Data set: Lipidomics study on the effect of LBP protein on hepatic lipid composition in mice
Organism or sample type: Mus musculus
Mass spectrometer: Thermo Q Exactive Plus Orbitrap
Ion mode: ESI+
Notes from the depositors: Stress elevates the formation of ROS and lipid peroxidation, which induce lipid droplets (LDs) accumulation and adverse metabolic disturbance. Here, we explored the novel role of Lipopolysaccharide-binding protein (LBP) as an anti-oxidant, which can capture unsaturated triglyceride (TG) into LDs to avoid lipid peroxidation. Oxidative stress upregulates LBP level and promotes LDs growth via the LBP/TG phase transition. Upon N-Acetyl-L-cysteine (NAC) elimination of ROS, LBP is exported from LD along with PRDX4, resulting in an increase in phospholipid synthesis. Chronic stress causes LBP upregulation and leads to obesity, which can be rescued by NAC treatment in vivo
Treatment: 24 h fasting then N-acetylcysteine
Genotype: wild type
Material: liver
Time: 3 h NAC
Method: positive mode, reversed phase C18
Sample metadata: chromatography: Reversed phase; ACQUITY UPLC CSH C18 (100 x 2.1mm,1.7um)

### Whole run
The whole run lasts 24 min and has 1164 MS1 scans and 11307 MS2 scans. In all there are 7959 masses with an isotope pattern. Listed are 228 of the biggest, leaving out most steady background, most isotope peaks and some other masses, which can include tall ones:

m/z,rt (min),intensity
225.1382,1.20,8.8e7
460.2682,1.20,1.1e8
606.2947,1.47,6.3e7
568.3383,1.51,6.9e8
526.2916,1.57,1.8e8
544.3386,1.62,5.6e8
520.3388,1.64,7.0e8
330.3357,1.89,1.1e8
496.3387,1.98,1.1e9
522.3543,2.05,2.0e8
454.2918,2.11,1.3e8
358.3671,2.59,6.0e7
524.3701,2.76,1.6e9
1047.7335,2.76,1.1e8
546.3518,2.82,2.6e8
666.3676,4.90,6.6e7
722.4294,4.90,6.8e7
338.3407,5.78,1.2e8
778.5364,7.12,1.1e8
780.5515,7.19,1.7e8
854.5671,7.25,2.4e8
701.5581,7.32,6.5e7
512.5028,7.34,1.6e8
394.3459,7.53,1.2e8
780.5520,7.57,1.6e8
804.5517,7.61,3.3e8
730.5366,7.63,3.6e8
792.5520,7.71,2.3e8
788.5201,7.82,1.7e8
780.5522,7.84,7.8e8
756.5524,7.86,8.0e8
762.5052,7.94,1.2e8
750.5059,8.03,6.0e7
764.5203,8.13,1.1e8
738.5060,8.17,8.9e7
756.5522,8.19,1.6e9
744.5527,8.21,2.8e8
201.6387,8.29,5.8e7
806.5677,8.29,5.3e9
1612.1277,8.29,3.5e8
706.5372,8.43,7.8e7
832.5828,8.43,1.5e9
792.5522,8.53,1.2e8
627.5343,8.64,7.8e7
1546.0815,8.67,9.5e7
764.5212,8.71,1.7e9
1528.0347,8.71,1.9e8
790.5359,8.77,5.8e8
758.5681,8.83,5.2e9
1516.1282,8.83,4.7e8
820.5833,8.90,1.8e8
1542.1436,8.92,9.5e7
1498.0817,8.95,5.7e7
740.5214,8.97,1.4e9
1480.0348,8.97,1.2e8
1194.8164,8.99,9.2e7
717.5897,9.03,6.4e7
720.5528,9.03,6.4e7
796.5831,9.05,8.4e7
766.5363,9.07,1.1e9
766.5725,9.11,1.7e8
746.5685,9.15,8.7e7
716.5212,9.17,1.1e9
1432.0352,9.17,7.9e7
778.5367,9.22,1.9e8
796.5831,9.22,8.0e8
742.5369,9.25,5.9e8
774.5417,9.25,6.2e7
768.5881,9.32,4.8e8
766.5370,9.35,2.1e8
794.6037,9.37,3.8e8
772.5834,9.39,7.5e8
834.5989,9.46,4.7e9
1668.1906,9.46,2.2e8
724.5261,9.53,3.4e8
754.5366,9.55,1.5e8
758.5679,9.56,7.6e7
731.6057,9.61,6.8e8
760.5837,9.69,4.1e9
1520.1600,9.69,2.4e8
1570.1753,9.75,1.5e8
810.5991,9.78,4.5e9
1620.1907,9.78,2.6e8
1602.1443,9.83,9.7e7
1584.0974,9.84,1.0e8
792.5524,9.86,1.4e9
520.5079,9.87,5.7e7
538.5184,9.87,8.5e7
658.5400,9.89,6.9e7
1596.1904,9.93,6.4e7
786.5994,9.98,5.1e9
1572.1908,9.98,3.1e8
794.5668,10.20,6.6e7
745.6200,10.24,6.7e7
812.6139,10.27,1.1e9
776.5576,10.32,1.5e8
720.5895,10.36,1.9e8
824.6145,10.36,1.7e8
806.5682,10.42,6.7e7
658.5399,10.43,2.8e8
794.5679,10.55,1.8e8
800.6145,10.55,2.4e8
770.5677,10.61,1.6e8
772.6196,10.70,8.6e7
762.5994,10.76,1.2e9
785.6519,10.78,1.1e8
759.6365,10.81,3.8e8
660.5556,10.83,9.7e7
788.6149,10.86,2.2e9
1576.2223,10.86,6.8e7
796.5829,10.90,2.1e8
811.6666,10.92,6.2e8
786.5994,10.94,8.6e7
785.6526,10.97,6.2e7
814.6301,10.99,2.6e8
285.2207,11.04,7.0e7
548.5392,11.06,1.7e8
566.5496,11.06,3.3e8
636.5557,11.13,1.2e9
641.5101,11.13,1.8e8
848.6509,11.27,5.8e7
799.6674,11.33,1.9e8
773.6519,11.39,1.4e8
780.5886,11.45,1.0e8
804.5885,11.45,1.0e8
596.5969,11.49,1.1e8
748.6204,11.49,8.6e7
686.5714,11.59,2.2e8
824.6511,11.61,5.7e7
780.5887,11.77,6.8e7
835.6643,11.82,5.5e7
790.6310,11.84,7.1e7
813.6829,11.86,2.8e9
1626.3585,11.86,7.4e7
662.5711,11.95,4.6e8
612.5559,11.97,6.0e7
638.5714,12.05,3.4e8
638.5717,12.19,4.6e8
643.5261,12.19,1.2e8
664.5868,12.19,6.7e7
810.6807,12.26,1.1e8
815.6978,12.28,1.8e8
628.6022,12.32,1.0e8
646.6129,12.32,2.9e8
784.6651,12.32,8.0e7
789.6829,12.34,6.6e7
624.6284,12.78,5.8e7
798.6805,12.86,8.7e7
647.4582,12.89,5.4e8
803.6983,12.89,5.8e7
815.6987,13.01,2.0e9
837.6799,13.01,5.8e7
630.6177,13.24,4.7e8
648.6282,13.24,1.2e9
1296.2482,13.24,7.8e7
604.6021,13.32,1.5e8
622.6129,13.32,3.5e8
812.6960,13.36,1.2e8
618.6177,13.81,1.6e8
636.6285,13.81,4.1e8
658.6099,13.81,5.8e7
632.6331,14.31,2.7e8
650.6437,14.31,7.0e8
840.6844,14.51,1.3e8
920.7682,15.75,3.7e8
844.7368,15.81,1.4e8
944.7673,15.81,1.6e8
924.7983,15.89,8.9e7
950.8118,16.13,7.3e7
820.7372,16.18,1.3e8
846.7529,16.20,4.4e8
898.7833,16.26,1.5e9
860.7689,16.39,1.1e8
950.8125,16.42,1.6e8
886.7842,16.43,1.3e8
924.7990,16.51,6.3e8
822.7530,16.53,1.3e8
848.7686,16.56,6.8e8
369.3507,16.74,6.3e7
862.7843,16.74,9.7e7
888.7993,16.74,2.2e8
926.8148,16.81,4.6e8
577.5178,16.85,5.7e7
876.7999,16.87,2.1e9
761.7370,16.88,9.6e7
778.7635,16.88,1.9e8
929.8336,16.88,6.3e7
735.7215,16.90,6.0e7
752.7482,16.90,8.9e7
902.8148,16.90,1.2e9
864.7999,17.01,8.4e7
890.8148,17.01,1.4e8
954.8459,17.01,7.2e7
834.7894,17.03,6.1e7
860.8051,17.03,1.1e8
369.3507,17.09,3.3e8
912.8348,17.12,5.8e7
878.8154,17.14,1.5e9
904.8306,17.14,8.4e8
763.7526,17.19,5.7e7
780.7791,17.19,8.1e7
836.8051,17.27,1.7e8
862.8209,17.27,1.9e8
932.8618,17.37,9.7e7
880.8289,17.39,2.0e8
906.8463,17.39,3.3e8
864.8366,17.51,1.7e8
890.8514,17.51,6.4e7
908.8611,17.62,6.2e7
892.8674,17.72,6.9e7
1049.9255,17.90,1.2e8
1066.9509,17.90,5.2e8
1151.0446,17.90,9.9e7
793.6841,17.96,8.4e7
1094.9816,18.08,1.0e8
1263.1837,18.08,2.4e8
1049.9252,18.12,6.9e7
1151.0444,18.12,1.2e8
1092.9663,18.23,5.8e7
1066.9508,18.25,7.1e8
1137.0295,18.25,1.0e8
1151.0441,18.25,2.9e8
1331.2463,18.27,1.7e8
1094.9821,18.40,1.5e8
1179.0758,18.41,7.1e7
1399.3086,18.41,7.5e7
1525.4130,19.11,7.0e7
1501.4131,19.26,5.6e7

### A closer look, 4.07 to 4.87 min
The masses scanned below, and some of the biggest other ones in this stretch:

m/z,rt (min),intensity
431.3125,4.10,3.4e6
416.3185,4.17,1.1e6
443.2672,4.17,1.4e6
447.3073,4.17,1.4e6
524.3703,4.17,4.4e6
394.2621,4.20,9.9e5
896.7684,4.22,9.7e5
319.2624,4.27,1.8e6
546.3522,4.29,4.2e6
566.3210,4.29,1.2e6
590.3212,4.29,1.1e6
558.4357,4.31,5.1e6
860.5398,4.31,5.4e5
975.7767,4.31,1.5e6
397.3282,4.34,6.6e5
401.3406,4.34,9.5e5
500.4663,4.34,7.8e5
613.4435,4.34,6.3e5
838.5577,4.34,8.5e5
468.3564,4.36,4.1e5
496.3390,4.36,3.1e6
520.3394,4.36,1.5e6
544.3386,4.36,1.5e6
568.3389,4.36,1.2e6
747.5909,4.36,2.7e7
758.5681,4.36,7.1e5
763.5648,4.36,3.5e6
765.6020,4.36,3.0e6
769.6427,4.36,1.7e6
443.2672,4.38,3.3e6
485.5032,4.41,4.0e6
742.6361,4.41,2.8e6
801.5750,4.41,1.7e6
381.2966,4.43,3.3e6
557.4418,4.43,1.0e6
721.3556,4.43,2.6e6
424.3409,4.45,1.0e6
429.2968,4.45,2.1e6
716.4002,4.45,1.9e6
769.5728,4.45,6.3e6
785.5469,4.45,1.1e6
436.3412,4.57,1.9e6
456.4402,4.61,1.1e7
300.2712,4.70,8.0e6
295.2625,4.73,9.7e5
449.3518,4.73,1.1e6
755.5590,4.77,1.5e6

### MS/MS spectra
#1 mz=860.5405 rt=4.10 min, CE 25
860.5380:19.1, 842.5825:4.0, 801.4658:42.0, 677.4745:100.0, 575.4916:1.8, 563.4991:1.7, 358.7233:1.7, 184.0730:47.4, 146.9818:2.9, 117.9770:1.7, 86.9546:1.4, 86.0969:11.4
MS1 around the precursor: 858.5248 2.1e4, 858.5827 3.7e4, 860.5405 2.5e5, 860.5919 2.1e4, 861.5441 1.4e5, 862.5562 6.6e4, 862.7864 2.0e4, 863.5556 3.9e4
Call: Probably PC 38:6;O2, C46H80NO10P, as [M+Na]+.
Peak formulas, by exact mass: 860.5380 C46H80NNaO10P+ (precursor) | 801.4658 C43H71NaO10P+ loss of C3H9N | 86.0969 C5H12N+

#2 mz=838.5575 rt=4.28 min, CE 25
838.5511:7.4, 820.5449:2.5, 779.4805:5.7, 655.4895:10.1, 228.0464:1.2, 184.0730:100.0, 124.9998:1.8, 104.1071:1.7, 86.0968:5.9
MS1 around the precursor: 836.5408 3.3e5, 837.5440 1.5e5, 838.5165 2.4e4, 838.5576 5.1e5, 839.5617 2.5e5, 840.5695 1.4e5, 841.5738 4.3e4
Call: Comes out with scan 1, and the two masses fit one molecule, C46H80NO10P, as [M+Na]+ there and [M+H]+ here. So this ion is probably C46H81NO10P+.
Peak formulas, by exact mass: 838.5511 C46H81NO10P+ (precursor) | 184.0730 C5H15NO4P+ | 86.0968 C5H12N+

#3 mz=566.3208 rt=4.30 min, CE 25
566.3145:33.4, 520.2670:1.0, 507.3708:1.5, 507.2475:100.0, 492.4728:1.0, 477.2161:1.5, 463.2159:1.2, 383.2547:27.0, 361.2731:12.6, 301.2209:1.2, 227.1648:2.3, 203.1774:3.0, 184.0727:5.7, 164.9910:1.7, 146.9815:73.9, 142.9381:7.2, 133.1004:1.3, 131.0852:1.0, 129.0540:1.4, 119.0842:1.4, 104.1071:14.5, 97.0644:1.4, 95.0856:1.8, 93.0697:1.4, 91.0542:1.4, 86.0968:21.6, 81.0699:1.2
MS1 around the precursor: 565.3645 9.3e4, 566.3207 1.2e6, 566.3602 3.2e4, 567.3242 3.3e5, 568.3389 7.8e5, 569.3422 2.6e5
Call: Likely formula C28H50NO7P ([M+Na]+, ion C28H50NNaO7P+). Class: Glycerophospholipids.
Peak formulas, by exact mass: 507.2475 C25H41NaO7P+ loss of C3H9N | 146.9815 C2H5NaO4P+ | 104.1071 C5H14NO+ | 86.0968 C5H12N+

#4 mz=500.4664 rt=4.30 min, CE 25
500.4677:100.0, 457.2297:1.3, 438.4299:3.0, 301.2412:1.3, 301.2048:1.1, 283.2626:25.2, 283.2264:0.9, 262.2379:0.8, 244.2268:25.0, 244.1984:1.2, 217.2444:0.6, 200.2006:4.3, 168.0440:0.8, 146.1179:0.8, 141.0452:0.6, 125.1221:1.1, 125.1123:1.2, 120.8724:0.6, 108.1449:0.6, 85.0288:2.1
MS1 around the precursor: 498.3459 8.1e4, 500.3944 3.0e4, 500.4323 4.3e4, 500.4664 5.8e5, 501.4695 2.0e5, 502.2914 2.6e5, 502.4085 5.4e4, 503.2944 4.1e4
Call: Tentative composition C30H62NO4+.
Peak formulas, by exact mass: 500.4677 C30H62NO4+ (precursor) | 438.4299 C28H56NO2+ loss of C2H6O2 | 283.2626 C18H35O2+ | 244.2268 C14H30NO2+ | 200.2006 C12H26NO+ | 85.0288 C4H5O2+

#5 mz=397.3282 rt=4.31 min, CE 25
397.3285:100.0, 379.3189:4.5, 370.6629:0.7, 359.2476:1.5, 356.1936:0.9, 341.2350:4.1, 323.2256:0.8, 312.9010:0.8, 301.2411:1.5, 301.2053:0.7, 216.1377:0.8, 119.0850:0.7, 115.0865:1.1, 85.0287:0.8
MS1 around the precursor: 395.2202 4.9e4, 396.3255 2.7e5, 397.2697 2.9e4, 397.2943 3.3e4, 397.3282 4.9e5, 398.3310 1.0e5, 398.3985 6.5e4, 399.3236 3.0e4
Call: Mass differences fit H2O to 379.3189. Fragments with one fitting formula: 119.0850 C9H11+, 115.0865 C5H11N2O+, 85.0287 C4H5O2+.

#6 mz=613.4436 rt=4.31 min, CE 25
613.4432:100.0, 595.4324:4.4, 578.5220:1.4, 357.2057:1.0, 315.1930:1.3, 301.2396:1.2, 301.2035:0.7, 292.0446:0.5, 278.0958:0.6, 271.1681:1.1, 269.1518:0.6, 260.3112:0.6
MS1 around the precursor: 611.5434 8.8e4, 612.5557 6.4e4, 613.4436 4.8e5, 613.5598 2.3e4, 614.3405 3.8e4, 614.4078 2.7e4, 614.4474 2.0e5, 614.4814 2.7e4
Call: Tentative composition C36H62NaO6+.
Peak formulas, by exact mass: 613.4432 C36H62NaO6+ (precursor) | 595.4324 C36H60NaO5+ loss of H2O | 357.2057 C20H30NaO4+ | 315.1930 C18H28NaO3+ | 271.1681 C16H24NaO2+ | 269.1518 C16H22NaO2+

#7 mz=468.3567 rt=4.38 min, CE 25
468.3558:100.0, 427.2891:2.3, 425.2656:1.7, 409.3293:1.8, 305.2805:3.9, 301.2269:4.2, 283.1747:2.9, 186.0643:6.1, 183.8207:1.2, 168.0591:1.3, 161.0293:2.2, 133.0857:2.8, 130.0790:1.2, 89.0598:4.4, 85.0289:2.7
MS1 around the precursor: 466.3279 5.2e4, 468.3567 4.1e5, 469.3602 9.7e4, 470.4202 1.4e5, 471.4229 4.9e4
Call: Fragments with one fitting formula: 89.0598 C4H9O2+, 85.0289 C4H5O2+. Often a marker: 89.0598 (polyethylene glycol unit); isomers are possible.

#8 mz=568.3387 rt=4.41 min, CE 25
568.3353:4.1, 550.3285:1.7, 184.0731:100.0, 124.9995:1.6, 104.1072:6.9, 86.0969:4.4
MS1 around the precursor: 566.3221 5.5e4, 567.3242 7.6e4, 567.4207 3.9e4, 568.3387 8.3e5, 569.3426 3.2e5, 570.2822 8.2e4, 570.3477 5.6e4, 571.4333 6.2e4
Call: lysophosphatidylcholine; LPC 22:6; C30H50NO7P; [M+H]+.
Peak formulas, by exact mass: 568.3353 C30H51NO7P+ (precursor) | 184.0731 C5H15NO4P+ | 104.1072 C5H14NO+ | 86.0969 C5H12N+

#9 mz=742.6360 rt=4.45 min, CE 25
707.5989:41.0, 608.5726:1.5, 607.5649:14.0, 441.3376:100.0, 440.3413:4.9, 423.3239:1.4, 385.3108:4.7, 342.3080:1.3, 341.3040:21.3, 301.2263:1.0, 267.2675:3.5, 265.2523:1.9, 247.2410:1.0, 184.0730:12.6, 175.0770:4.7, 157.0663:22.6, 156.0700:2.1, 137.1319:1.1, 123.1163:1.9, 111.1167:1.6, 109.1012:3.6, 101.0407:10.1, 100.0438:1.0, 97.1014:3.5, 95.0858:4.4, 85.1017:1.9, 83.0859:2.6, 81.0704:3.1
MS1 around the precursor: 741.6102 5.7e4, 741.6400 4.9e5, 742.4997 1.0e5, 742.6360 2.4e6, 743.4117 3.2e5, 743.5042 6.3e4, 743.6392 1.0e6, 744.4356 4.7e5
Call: diacylglycerol; DG 18:0_26:6; C47H80O5; [M+NH4]+.
Peak formulas, by exact mass: 707.5989 C47H79O4+ loss of H2O + NH3 | 607.5649 C39H75O4+ loss of C8H9NO | 441.3376 C29H45O3+ | 385.3108 C26H41O2+ | 95.0858 C7H11+

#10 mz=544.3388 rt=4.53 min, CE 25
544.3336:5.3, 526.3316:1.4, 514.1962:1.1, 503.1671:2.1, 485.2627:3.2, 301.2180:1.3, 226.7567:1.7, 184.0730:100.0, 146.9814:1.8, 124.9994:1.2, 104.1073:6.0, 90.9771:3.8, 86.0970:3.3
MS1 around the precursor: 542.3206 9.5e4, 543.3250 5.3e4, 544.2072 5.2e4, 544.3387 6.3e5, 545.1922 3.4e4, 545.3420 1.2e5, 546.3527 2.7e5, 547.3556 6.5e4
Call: Fragments are those of a lysophosphatidylcholine. Mass fits LPC 20:4, C28H50NO7P, as [M+H]+.
Peak formulas, by exact mass: 184.0730 C5H15NO4P+ | 104.1073 C5H14NO+

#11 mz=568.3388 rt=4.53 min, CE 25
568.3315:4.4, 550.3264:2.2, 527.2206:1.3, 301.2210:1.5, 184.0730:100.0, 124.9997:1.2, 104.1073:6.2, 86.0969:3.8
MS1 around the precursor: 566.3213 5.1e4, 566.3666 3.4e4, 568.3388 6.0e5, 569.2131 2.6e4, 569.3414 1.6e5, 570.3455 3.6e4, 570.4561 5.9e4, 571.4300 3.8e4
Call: [M+H]+ of LPC 22:6, C30H50NO7P (rule-based lipid annotation).
Peak formulas, by exact mass: 184.0730 C5H15NO4P+ | 104.1073 C5H14NO+

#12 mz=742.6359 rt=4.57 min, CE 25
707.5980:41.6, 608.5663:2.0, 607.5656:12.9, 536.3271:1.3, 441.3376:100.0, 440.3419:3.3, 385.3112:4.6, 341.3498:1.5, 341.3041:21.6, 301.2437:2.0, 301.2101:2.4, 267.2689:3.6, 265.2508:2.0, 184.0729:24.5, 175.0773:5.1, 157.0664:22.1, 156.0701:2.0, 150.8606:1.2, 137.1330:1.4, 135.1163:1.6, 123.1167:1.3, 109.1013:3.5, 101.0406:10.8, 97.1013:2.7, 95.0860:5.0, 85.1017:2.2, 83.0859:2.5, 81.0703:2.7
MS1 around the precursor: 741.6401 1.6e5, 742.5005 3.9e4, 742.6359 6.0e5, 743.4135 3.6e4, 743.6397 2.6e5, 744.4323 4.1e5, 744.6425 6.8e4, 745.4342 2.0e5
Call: Level 3: DG 18:0_26:6 | C47H80O5 | [M+NH4]+.
Peak formulas, by exact mass: 707.5980 C47H79O4+ loss of H2O + NH3 | 607.5656 C39H75O4+ loss of C8H9NO | 441.3376 C29H45O3+ | 385.3112 C26H41O2+ | 341.3041 C21H41O3+ | 95.0860 C7H11+

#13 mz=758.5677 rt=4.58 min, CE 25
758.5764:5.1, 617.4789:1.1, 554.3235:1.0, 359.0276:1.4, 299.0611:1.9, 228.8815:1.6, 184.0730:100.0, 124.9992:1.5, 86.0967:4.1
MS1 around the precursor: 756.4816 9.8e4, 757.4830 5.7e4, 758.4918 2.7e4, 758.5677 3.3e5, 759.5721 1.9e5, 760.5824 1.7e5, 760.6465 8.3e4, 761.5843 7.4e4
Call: Level 3: PC 34:2 | C42H80NO8P | [M+H]+.
Peak formulas, by exact mass: 758.5764 C42H81NO8P+ (precursor) | 184.0730 C5H15NO4P+ | 86.0967 C5H12N+

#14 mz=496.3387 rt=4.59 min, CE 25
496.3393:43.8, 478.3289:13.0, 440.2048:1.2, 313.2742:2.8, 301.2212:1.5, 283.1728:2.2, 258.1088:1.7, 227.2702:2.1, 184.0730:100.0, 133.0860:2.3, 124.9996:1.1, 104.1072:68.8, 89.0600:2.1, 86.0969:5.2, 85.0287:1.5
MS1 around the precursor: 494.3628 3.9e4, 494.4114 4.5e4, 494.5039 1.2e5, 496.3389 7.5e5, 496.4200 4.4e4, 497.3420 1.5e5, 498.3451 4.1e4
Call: lysophosphatidylcholine; LPC 16:0; C24H50NO7P; [M+H]+.
Peak formulas, by exact mass: 496.3393 C24H51NO7P+ (precursor) | 478.3289 C24H49NO6P+ loss of H2O | 184.0730 C5H15NO4P+ | 104.1072 C5H14NO+ | 86.0969 C5H12N+

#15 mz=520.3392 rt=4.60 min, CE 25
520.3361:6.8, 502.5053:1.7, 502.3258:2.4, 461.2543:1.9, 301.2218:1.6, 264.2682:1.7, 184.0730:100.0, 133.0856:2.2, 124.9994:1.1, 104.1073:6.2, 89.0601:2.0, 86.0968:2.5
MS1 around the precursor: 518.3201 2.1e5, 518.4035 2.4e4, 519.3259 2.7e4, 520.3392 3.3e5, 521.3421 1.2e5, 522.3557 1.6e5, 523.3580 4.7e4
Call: Fragments are those of a lysophosphatidylcholine. Mass fits LPC 18:2, C26H50NO7P, as [M+H]+.
Peak formulas, by exact mass: 520.3361 C26H51NO7P+ (precursor) | 184.0730 C5H15NO4P+ | 104.1073 C5H14NO+

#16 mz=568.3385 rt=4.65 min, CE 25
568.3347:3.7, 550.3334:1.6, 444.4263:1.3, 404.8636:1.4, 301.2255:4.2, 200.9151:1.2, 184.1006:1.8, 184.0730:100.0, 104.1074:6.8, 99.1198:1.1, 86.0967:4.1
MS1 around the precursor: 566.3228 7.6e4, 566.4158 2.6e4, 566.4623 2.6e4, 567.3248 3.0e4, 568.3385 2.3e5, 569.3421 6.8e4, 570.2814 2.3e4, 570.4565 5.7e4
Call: Level 3: LPC 22:6 | C30H50NO7P | [M+H]+. The chain is known only by its carbons and double bonds.
Peak formulas, by exact mass: 568.3347 C30H51NO7P+ (precursor) | 184.0730 C5H15NO4P+ | 104.1074 C5H14NO+ | 86.0967 C5H12N+

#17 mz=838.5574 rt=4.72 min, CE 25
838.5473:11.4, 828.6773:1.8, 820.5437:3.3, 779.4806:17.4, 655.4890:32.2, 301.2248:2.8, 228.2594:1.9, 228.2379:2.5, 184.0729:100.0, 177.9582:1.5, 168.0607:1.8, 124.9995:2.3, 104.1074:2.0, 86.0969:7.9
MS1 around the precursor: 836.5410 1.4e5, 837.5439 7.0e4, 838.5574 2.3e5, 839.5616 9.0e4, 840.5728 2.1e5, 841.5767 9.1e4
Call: This mass peaks at the same time as that of scan 1, and together they fit one molecule, C46H80NO10P, as [M+Na]+ there and [M+H]+ here. The ion is then C46H81NO10P+.
Peak formulas, by exact mass: 184.0729 C5H15NO4P+ | 86.0969 C5H12N+

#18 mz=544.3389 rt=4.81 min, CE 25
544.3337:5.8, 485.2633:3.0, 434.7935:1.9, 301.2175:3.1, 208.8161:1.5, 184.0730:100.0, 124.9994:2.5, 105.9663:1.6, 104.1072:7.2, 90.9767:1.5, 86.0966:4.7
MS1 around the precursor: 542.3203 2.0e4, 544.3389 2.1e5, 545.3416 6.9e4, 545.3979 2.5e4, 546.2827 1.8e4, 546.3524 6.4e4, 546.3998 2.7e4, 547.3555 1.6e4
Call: Lipid: LPC 20:4 (C28H50NO7P, [M+H]+).
Peak formulas, by exact mass: 184.0730 C5H15NO4P+ | 104.1072 C5H14NO+ | 86.0966 C5H12N+

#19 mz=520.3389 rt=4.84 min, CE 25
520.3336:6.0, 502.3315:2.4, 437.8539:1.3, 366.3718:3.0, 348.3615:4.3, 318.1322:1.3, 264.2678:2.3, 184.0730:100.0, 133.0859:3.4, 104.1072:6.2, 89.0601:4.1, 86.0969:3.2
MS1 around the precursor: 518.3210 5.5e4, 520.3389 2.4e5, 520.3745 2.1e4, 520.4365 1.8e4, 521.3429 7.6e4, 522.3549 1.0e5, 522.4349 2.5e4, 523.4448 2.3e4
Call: Fragments are those of a lysophosphatidylcholine. Mass fits LPC 18:2, C26H50NO7P, as [M+H]+.
Peak formulas, by exact mass: 348.3615 C24H46N+ loss of C2H5O7P | 184.0730 C5H15NO4P+ | 104.1072 C5H14NO+

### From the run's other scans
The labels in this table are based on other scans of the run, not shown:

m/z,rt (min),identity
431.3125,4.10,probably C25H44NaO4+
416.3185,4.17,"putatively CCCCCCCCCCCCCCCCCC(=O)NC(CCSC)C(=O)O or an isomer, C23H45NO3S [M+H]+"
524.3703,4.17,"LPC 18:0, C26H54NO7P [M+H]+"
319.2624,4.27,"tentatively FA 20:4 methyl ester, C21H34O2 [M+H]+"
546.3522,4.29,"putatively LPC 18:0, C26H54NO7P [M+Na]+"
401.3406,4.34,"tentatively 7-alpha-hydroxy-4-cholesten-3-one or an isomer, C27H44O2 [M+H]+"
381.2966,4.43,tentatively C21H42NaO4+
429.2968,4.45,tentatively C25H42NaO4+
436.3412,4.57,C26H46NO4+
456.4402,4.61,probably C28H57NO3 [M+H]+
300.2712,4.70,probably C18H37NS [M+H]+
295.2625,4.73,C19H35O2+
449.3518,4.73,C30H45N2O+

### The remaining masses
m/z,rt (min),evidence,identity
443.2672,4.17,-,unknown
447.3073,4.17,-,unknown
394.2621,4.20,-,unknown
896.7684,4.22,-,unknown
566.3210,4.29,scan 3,probably C28H50NO7P [M+Na]+
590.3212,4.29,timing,probably [M+Na]+ of the molecule that gives 568.3389 (LPC 22:6)
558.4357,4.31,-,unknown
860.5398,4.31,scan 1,"likely PC 38:6;O2, C46H80NO10P [M+Na]+"
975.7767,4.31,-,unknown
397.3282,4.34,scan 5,unknown
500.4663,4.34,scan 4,tentatively C30H62NO4+
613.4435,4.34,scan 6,tentatively C36H62NaO6+
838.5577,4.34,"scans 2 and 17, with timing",probably [M+H]+ of the molecule that gives 860.5398 (likely PC 38:6;O2)
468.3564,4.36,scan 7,unknown
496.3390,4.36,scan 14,"LPC 16:0, C24H50NO7P [M+H]+"
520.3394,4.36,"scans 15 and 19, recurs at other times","LPC 18:2, C26H50NO7P [M+H]+ (perhaps background, or a peak's tail)"
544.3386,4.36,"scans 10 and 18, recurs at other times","LPC 20:4, C28H50NO7P [M+H]+ (perhaps background, or a peak's tail)"
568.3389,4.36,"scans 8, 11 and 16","LPC 22:6, C30H50NO7P [M+H]+"
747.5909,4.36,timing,probably [M+Na]+ of the molecule that gives 742.6361 (DG 18:0_26:6)
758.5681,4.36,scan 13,"PC 34:2, C42H80NO8P [M+H]+"
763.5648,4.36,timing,probably [M+K]+ of the molecule that gives 742.6361 (DG 18:0_26:6)
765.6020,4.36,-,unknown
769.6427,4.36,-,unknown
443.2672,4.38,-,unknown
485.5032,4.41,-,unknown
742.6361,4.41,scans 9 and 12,"DG 18:0_26:6, C47H80O5 [M+NH4]+"
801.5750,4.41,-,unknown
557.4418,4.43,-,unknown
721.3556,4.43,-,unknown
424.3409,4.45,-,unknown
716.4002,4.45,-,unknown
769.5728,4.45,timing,probably [M+2Na-H]+ of the molecule that gives 742.6361 (DG 18:0_26:6)
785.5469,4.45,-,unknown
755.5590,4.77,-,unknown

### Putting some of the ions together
- At 4.31 min, 2 masses probably come from one molecule, likely PC 38:6;O2 (C46H80NO10P): 860.5398 [M+Na]+ and 838.5577 [M+H]+.
- At 4.36 min, 2 masses probably come from one molecule, LPC 22:6 (C30H50NO7P): 568.3389 [M+H]+ and 590.3212 [M+Na]+.
- At 4.41 min, 4 masses probably come from one molecule, DG 18:0_26:6 (C47H80O5): 742.6361 [M+NH4]+, 747.5909 [M+Na]+, 763.5648 [M+K]+ and 769.5728 [M+2Na-H]+.